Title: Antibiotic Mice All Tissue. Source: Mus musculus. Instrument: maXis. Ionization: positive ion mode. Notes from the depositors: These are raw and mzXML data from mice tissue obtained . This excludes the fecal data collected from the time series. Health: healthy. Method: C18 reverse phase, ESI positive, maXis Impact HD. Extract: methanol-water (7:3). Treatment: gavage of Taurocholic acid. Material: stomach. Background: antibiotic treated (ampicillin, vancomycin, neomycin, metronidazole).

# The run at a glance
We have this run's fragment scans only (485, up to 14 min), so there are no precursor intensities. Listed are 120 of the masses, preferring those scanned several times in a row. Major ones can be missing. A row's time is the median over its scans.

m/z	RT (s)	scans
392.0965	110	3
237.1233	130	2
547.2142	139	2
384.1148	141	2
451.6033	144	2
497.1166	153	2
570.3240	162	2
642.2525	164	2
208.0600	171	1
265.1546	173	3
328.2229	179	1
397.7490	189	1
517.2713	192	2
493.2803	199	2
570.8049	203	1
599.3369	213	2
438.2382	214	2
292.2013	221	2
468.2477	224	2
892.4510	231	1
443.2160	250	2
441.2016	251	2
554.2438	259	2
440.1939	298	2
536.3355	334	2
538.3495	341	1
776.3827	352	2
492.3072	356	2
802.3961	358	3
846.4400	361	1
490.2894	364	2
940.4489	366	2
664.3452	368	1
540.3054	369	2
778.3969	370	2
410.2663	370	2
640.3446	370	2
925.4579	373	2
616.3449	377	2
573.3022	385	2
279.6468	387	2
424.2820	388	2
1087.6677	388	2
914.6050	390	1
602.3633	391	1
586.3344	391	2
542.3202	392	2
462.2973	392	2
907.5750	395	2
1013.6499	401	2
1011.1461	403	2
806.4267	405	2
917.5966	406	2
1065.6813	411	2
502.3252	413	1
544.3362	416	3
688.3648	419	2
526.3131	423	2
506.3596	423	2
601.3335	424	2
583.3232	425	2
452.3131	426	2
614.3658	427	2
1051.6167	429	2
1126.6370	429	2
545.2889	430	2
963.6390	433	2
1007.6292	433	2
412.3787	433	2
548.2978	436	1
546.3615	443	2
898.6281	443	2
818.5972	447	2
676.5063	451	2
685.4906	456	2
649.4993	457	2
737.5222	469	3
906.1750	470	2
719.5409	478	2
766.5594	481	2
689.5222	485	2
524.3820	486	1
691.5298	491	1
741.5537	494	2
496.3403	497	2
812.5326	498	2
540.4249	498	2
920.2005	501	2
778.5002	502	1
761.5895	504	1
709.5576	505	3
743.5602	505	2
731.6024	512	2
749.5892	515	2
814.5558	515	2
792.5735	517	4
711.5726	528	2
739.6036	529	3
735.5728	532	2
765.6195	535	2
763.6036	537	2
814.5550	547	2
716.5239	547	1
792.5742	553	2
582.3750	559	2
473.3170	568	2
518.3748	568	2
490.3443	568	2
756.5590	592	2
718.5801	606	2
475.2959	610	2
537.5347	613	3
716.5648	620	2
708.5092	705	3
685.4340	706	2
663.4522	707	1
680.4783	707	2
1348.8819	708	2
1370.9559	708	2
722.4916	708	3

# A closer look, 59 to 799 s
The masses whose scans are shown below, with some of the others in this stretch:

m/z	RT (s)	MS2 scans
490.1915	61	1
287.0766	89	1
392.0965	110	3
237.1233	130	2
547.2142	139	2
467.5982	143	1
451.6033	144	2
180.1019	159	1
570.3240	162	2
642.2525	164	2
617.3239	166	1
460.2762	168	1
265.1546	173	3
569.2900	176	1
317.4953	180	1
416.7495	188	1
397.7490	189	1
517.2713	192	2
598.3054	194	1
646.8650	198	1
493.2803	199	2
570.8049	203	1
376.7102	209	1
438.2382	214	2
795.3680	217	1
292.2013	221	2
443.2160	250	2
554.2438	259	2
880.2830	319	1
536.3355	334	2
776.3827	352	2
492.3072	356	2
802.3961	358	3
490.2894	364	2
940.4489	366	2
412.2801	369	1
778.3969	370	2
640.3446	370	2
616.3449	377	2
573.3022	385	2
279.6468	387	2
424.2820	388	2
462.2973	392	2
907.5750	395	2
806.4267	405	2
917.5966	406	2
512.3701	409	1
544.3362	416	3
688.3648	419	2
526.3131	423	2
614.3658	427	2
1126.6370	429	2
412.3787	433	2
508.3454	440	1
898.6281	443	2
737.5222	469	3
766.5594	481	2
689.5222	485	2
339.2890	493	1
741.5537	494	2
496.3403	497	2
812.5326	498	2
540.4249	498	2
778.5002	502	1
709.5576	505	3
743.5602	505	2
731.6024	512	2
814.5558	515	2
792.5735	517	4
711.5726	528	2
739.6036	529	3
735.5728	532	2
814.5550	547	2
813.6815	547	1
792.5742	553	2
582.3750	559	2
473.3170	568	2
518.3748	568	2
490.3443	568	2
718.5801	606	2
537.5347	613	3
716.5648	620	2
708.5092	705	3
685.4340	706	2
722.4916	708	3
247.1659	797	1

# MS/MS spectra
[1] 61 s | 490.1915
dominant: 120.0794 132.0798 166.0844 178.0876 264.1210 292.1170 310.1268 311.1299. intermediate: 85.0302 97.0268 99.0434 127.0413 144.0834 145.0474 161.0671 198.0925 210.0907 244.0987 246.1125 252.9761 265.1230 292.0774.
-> C21H32NO12+; most likely C21H31NO12 as [M+H]+. No structure assigned.
Chance of each structure for C21H31NO12 [M+H]+: O=C(O)C(Cc1ccccc1)NCC1(O)OCC(O)C(OC2OC(CO)C(O)C(O)C2O)C1O, p=0.24 | O=C(O)C(Cc1ccccc1)NCC1(O)OC(CO)C(OC2OC(CO)C(O)C(O)C2O)C1O (in silico), p=0.06 | something else, p=0.70
Peak assignments: 99.0434 = C5H7O2+ | 127.0413 = C9H5N+• | 132.0798 = C9H10N+ | 210.0907 = C14H12NO+ | 246.1125 = C14H16NO3+ | 264.1210 = C14H18NO4+ | 292.0774 = C11H16O9+• | 292.1170 = C15H18NO5+ | 310.1268 = C15H20NO6+

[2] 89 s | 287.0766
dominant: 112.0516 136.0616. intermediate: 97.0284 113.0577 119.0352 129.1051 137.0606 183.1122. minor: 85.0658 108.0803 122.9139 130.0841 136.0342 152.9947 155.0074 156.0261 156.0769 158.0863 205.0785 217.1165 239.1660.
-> Fragments with one fitting formula: 108.0803 C7H10N+, 97.0284 C5H5O2+. No confident formula. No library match.

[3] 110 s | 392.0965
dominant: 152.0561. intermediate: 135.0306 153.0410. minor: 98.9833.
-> C12H19N5O8P+; most likely C12H18N5O8P as [M+H]+. No structure assigned.
Chance of each structure for C12H18N5O8P [M+H]+: CCOP(=O)(O)OCC1OC(n2cnc3c(=O)[nH]c(N)nc32)C(O)C1O (in silico), p=0.05 | CCOP(=O)(O)OC1C(CO)OC(n2cnc3c(=O)[nH]c(N)nc32)C1O, p=0.04 | CCC1(n2cnc3c(=O)[nH]c(N)nc32)OC(CO)C(OP(=O)(O)O)C1O, p=0.03 | something else, p=0.88
Peak assignments: 98.9833 = H4O4P+ | 152.0561 = C5H6N5O+

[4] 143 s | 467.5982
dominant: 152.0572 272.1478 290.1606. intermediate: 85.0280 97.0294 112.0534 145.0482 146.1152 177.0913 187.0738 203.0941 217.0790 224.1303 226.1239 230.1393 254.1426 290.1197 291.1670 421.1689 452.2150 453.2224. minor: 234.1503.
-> Fragments with one fitting formula: 85.0280 C4H5O2+. No confident formula. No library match.

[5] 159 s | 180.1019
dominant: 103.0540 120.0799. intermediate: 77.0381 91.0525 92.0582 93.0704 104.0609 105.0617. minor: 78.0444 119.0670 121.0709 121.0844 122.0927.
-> C10H14NO2+; most likely C10H13NO2 as [M+H]+. No structure assigned.
Chance of each structure for C10H13NO2 [M+H]+: Methyl l-phenylalaninate, COC(=O)C(N)Cc1ccccc1, p=0.22 | N-(2-hydroxy-2-phenylethyl)acetamide, CC(=O)NCC(O)c1ccccc1, p=0.03 | something else, p=0.75
Peak assignments: 77.0381 = C6H5+ | 93.0704 = C7H9+ (C3H5NO2 lost) | 103.0540 = C8H7+ (C2H7NO2 lost) | 120.0799 = C8H10N+ (C2H4O2 lost)

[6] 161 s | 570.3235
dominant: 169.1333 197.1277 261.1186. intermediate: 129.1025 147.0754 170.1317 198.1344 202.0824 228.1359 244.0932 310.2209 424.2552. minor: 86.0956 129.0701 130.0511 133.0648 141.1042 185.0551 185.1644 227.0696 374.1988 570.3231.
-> C25H44N7O8+; most likely C25H43N7O8 as [M+H]+. No structure assigned. Likely class: Polypeptides.
Peak assignments: 86.0956 = C5H12N+ | 129.0701 = C10H9+ | 129.1025 = C6H13N2O+ | 133.0648 = C9H9O+ | 147.0754 = C5H11N2O3+ | 169.1333 = C9H17N2O+ | 185.0551 = C7H9N2O4+ | 185.1644 = C10H21N2O+ | 197.1277 = C10H17N2O2+ | 198.1344 = C8H16N5O+ | 227.0696 = C14H11O3+ | 261.1186 = C9H17N4O5+ | 310.2209 = C14H32NO6+ | 374.1988 = C10H28N7O8+ | 424.2552 = C20H34N5O5+ | 570.3231 = C25H44N7O8+ precursor

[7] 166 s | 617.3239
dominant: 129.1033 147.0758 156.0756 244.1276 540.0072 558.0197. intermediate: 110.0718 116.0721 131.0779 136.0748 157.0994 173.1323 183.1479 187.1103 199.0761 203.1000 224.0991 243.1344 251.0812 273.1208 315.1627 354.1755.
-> Fragments with one fitting formula: 173.1323 C13H17+, 156.0756 C6H10N3O2+, 147.0758 C5H11N2O3+. No confident formula. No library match.

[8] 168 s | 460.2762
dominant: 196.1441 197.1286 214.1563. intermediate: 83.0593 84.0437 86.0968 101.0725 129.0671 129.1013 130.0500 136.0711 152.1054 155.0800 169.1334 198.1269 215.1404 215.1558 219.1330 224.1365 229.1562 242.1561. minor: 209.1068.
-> C20H38N5O7+; most likely C20H37N5O7 as [M+H]+. No structure assigned.
Peak assignments: 83.0593 = C4H7N2+ | 84.0437 = C4H6NO+ | 86.0968 = C5H12N+ | 129.1013 = C6H13N2O+ | 130.0500 = C5H8NO3+ | 136.0711 = C3H10N3O3+ | 152.1054 = C7H12N4+• | 169.1334 = C9H17N2O+ | 196.1441 = C10H18N3O+ | 197.1286 = C10H17N2O2+ | 198.1269 = C14H16N+ | 209.1068 = C14H13N2+ | 219.1330 = C9H19N2O4+

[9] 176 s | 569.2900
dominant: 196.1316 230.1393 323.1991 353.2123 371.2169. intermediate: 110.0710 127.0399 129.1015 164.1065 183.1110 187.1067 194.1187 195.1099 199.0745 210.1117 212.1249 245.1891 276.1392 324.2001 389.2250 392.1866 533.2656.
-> Mass differences fit C6H12O6 to 389.2250. No confident formula. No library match.

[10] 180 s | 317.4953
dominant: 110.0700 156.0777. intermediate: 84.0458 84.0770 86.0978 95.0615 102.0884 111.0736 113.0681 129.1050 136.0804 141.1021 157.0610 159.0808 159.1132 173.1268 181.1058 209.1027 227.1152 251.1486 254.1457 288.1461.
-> No confident formula. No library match.

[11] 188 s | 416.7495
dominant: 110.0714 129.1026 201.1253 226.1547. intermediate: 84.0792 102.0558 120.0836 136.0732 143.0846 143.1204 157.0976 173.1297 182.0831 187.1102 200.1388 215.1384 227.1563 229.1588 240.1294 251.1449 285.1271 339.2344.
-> Fragments with one fitting formula: 143.0846 C11H11+, 129.1026 C6H13N2O+. No confident formula. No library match.

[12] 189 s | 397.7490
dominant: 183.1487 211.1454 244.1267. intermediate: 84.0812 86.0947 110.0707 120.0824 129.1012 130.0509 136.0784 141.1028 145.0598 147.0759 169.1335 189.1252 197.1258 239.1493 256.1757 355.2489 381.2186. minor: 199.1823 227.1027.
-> Fragments with one fitting formula: 169.1335 C9H17N2O+, 147.0759 C5H11N2O3+, 145.0598 C5H9N2O3+, 110.0707 C5H8N3+, 84.0812 C5H10N+. No confident formula. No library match.

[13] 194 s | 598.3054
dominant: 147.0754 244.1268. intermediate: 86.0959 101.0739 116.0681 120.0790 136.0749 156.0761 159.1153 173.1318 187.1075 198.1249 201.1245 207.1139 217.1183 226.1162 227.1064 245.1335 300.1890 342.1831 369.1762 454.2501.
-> Fragments with one fitting formula: 173.1318 C13H17+, 156.0761 C6H10N3O2+, 147.0754 C5H11N2O3+, 86.0959 C5H12N+. No confident formula. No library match.

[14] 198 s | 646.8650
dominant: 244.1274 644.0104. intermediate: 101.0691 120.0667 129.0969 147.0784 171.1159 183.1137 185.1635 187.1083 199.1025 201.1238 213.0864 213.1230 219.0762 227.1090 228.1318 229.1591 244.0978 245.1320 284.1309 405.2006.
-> Fragments with one fitting formula: 171.1159 C13H15+. No confident formula. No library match.

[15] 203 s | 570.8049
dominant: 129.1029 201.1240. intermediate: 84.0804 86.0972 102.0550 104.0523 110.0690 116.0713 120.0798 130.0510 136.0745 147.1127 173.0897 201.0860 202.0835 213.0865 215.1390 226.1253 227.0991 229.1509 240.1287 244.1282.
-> Fragments with one fitting formula: 147.1127 C6H15N2O2+, 120.0798 C8H10N+, 102.0550 C4H8NO2+, 84.0804 C5H10N+. Commonly read as 120.0798 (phenylalanine immonium), 84.0804 (lysine or pipecolate immonium), though other structures fit. No confident formula. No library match.

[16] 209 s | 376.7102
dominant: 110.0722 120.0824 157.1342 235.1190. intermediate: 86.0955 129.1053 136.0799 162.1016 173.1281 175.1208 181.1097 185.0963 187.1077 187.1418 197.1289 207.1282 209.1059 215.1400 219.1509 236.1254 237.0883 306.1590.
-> Fragments with one fitting formula: 173.1281 C8H17N2O2+, 162.1016 C9H12N3+, 86.0955 C5H12N+. No confident formula. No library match.

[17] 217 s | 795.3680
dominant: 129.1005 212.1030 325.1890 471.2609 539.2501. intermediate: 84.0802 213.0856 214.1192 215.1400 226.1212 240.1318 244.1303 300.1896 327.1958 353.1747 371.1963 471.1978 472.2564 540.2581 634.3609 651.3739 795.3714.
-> Mass differences fit C12H20O10 to 471.2609. Fragments with one fitting formula: 84.0802 C5H10N+. No confident formula. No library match.

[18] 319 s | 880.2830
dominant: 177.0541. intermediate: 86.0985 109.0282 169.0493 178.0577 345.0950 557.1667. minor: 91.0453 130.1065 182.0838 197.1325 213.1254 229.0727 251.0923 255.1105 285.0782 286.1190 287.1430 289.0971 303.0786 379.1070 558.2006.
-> COc1cc(C=CC(=O)OCC2OC(COC(C)=O)(OC3OC(COC(C)=O)C(OC(C)=O)C(O)C3OC(C)=O)C(OC(=O)C=Cc3ccc(O)c(OC)c3)C2O)ccc1O or a close isomer (C40H46O21, [M+NH4]+).
Chance of each structure for C40H46O21 [M+NH4]+: COc1cc(C=CC(=O)OCC2OC(COC(C)=O)(OC3OC(COC(C)=O)C(OC(C)=O)C(O)C3OC(C)=O)C(OC(=O)C=Cc3ccc(O)c(OC)c3)C2O)ccc1O, p=0.40 | COc1cc(C=CC(=O)OCC2OC(COC(C)=O)(OC3OC(COC(C)=O)C(O)C(OC(C)=O)C3OC(C)=O)C(OC(=O)C=Cc3ccc(O)c(OC)c3)C2O)ccc1O, p=0.23 | COc1cc(C=CC(=O)OCC2OC(COC(C)=O)(OC3OC(COC(C)=O)C(OC(C)=O)C(OC(C)=O)C3O)C(OC(=O)C=Cc3ccc(O)c(OC)c3)C2O)ccc1O, p=0.17 | something else, p=0.20
Peak assignments: 109.0282 = C6H5O2+ | 169.0493 = C8H9O4+ | 177.0541 = C10H9O3+ | 197.1325 = C15H17+ | 287.1430 = C21H19O+ | 345.0950 = C18H17O7+ | 379.1070 = C11H23O14+ | 557.1667 = C28H29O12+ | 558.2006 = C21H36NO16+

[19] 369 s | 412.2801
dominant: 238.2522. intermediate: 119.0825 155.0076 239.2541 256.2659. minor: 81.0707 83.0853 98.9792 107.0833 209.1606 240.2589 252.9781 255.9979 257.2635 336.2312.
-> Best ion formula, uncertain: C19H43NO6P+. May be an in-source fragment.
Peak assignments: 83.0853 = C6H11+ | 238.2522 = C16H32N+

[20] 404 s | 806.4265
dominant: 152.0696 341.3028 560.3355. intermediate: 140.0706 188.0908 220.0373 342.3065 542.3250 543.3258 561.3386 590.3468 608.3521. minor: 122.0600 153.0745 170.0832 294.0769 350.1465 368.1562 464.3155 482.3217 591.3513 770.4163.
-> Fragments with one fitting formula: 140.0706 C7H10NO2+, 122.0600 C7H8NO+. No confident formula. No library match.

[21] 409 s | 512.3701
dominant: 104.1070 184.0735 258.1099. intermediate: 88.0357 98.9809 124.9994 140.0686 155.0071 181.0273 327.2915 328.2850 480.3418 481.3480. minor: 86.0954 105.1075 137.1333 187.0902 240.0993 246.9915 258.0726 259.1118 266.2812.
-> C25H55NO7P+; most likely C25H54NO7P as [M+H]+. No structure assigned.
Chance of each structure for C25H54NO7P [M+H]+: 1-O-(2-methoxyhexadecyl)-glycerol-3-phosphocholine, CCCCCCCCCCCCCCC(COCC(O)COP(=O)([O-])OCC[N+](C)(C)C)OC, p=0.19 | CCCCCCCCCCCCCCCC(OC)OCC(O)COP(=O)([O-])OCC[N+](C)(C)C (in silico), p=0.11 | CCCCCCCCCCCCCCCCC(O)OCC(O)COP(=O)([O-])OCC[N+](C)(C)C (in silico), p=0.03 | something else, p=0.67
Peak assignments: 86.0954 = C5H12N+ | 104.1070 = C5H14NO+ | 124.9994 = C2H6O4P+ | 184.0735 = C5H15NO4P+ | 240.0993 = C8H19NO5P+ | 258.0726 = C7H17NO7P+ | 258.1099 = C8H21NO6P+ | 327.2915 = C23H37N+• | 328.2850 = C19H38NO3+ | 480.3418 = C24H51NO6P+ (CH4O lost)

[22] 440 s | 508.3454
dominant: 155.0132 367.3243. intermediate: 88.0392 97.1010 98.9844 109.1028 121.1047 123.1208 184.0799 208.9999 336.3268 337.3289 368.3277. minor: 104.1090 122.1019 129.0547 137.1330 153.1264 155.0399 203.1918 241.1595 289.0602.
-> Mass differences fit C2H8NO4P to 367.3243. Fragments with one fitting formula: 129.0547 C6H9O3+, 97.1010 C7H13+, 88.0392 C3H6NO2+. No confident formula. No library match.

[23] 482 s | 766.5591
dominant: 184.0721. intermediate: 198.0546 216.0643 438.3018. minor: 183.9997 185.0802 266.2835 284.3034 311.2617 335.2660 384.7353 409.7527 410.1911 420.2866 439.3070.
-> Best ion formula, uncertain: C40H81NO10P+.
Peak assignments: 183.9997 = C3H7NO6P+ | 184.0721 = C5H15NO4P+ | 185.0802 = C9H13O4+ | 198.0546 = C12H8NO2+ | 216.0643 = C12H10NO3+ | 266.2835 = C18H36N+

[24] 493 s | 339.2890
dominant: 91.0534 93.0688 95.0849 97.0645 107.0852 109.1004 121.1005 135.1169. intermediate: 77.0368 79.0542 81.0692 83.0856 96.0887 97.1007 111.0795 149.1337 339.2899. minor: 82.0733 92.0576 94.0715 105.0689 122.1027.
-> The ion is C21H39O3+. Likely class: Glycerolipids.
Peak assignments: 79.0542 = C6H7+ | 81.0692 = C6H9+ | 83.0856 = C6H11+ | 91.0534 = C7H7+ | 93.0688 = C7H9+ | 95.0849 = C7H11+ | 97.0645 = C6H9O+ | 97.1007 = C7H13+ | 105.0689 = C8H9+ | 107.0852 = C8H11+ | 109.1004 = C8H13+ | 111.0795 = C7H11O+ | 121.1005 = C9H13+ | 135.1169 = C10H15+ | 339.2899 = C21H39O3+ precursor

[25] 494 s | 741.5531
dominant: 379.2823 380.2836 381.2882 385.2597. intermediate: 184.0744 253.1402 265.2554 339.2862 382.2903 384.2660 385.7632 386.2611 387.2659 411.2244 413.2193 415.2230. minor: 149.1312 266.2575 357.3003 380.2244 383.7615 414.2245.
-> Best ion formula, uncertain: C41H78N2O7P+. Another ion of the same compound would help confirm this.
Peak assignments: 149.1312 = C11H17+ | 379.2823 = C23H39O4+ | 385.2597 = C20H38N2O3P+ | 411.2244 = C17H36N2O7P+ | 413.2193 = C20H34N2O5P+

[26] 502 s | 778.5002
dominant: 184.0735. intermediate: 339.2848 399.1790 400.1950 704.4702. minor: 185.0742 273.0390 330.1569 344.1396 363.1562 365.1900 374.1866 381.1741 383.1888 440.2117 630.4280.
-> Likely the lipid PS O-37:7 (C43H72NO9P, [M+H]+).
Peak assignments: 184.0735 = C5H15NO4P+ | 273.0390 = C14H9O6+ | 344.1396 = C19H23NO3P+ | 365.1900 = C27H25O+ | 374.1866 = C21H29NO3P+ | 399.1790 = C23H27O6+ | 630.4280 = C37H61NO5P+

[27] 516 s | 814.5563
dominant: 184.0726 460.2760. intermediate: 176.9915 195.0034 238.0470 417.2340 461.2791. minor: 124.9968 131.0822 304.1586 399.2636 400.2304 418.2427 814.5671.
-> Likely the lipid PC 36:4;O2 (C44H80NO10P, [M+H]+).
Peak assignments: 184.0726 = C5H15NO4P+ | 238.0470 = C7H13NO6P+ | 399.2636 = C22H40O4P+

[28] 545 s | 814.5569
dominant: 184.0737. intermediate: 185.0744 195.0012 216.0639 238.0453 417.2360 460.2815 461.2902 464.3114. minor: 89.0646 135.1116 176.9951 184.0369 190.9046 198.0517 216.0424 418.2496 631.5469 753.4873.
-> Likely the lipid PC 36:4;O2 (C44H80NO10P, [M+H]+).
Peak assignments: 176.9951 = C5H6O5P+ | 184.0369 = C4H11NO5P+ | 184.0737 = C5H15NO4P+ | 198.0517 = C5H13NO5P+ | 216.0424 = C8H11NO4P+ | 216.0639 = C12H10NO3+ | 238.0453 = C11H10O6+• | 460.2815 = C23H43NO6P+ | 461.2902 = C27H41O6+ | 464.3114 = C23H47NO6P+ | 631.5469 = C37H75O7+

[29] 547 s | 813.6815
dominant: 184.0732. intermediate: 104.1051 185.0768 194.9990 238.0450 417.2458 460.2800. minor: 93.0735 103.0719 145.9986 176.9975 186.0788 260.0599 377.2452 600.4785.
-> Level 3: SM 42:2;O2 | C47H93N2O6P | [M+H]+.
Peak assignments: 184.0732 = C5H15NO4P+ | 460.2800 = C23H43NO6P+

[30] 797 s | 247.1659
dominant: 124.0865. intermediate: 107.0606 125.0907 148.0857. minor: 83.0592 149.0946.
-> Best ion formula, uncertain: C12H19N6+.
Peak assignments: 83.0592 = C4H7N2+ | 107.0606 = C6H7N2+ | 124.0865 = C6H10N3+ | 148.0857 = C8H10N3+ (C4H9N3 lost)

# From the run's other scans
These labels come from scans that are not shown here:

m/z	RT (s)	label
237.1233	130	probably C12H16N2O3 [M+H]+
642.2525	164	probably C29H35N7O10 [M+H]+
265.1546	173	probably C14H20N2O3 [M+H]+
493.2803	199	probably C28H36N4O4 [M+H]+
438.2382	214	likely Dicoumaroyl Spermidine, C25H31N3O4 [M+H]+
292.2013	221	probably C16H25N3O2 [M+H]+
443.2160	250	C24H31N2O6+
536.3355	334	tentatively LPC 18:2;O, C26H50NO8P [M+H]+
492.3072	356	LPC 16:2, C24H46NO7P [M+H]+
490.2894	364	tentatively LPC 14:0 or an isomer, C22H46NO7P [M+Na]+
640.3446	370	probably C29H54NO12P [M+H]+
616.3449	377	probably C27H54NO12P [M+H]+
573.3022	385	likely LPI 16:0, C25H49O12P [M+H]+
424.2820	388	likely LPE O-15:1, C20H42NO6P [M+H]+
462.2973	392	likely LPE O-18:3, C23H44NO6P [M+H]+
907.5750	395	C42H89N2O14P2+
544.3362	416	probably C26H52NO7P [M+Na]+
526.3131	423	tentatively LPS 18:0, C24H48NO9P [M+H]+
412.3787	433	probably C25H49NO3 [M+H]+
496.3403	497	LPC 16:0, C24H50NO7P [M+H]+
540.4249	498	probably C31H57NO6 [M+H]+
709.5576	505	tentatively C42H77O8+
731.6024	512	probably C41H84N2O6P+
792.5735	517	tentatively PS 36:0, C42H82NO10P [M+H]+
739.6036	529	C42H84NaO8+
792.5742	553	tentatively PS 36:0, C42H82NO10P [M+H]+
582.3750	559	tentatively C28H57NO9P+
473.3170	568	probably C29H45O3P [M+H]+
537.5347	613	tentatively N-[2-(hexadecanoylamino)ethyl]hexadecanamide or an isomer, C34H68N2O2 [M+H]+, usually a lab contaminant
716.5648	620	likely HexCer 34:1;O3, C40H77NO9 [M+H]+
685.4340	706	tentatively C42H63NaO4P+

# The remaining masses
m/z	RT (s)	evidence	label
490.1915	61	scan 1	probably C21H31NO12 [M+H]+
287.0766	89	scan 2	unlabelled
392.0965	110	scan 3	probably C12H18N5O8P [M+H]+
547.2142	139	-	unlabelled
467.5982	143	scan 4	unlabelled
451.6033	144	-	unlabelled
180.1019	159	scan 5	probably C10H13NO2 [M+H]+
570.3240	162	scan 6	probably C25H43N7O8 [M+H]+
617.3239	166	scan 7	unlabelled
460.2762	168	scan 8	probably C20H37N5O7 [M+H]+
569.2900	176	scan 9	unlabelled
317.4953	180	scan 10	unlabelled
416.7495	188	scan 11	unlabelled
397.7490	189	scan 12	unlabelled
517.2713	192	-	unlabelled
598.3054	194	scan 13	unlabelled
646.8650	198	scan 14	unlabelled
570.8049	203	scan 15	unlabelled
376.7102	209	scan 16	unlabelled
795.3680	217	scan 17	unlabelled
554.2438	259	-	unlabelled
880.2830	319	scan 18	COc1cc(C=CC(=O)OCC2OC(COC(C)=O)(OC3OC(COC(C)=O)C(OC(C)=O)C(O)C3OC(C)=O)C(OC(=O)C=Cc3ccc(O)c(OC)c3)C2O)ccc1O or an isomer, C40H46O21 [M+NH4]+
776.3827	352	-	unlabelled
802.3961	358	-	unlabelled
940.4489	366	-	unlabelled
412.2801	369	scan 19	tentatively C19H43NO6P+
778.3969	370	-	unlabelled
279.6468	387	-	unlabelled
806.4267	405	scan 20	unlabelled
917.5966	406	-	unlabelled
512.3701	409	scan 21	probably C25H54NO7P [M+H]+
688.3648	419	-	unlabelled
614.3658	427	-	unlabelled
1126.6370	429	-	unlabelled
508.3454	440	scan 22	unlabelled
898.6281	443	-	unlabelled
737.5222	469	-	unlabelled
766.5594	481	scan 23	tentatively C40H81NO10P+
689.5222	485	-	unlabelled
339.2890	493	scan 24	C21H39O3+
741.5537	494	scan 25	tentatively C41H78N2O7P+
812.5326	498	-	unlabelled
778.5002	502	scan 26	likely PS O-37:7, C43H72NO9P [M+H]+
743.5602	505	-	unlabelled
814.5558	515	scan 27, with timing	likely PC 36:4;O2, C44H80NO10P [M+H]+, though it may just be [M+Na]+ of the molecule that gives 792.5735 (tentatively PS 36:0)
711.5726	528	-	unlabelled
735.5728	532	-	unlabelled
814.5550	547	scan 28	likely PC 36:4;O2, C44H80NO10P [M+H]+
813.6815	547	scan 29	SM 42:2;O2, C47H93N2O6P [M+H]+
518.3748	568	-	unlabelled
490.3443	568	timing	probably [M+NH4]+ of the molecule that gives 473.3170 (C29H45O3P)
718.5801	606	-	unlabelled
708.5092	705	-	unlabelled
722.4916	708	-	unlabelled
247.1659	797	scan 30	tentatively C12H19N6+

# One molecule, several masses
- At 568 s, 2 masses probably come from one molecule, C29H45O3P: 473.3170 [M+H]+ and 490.3443 [M+NH4]+.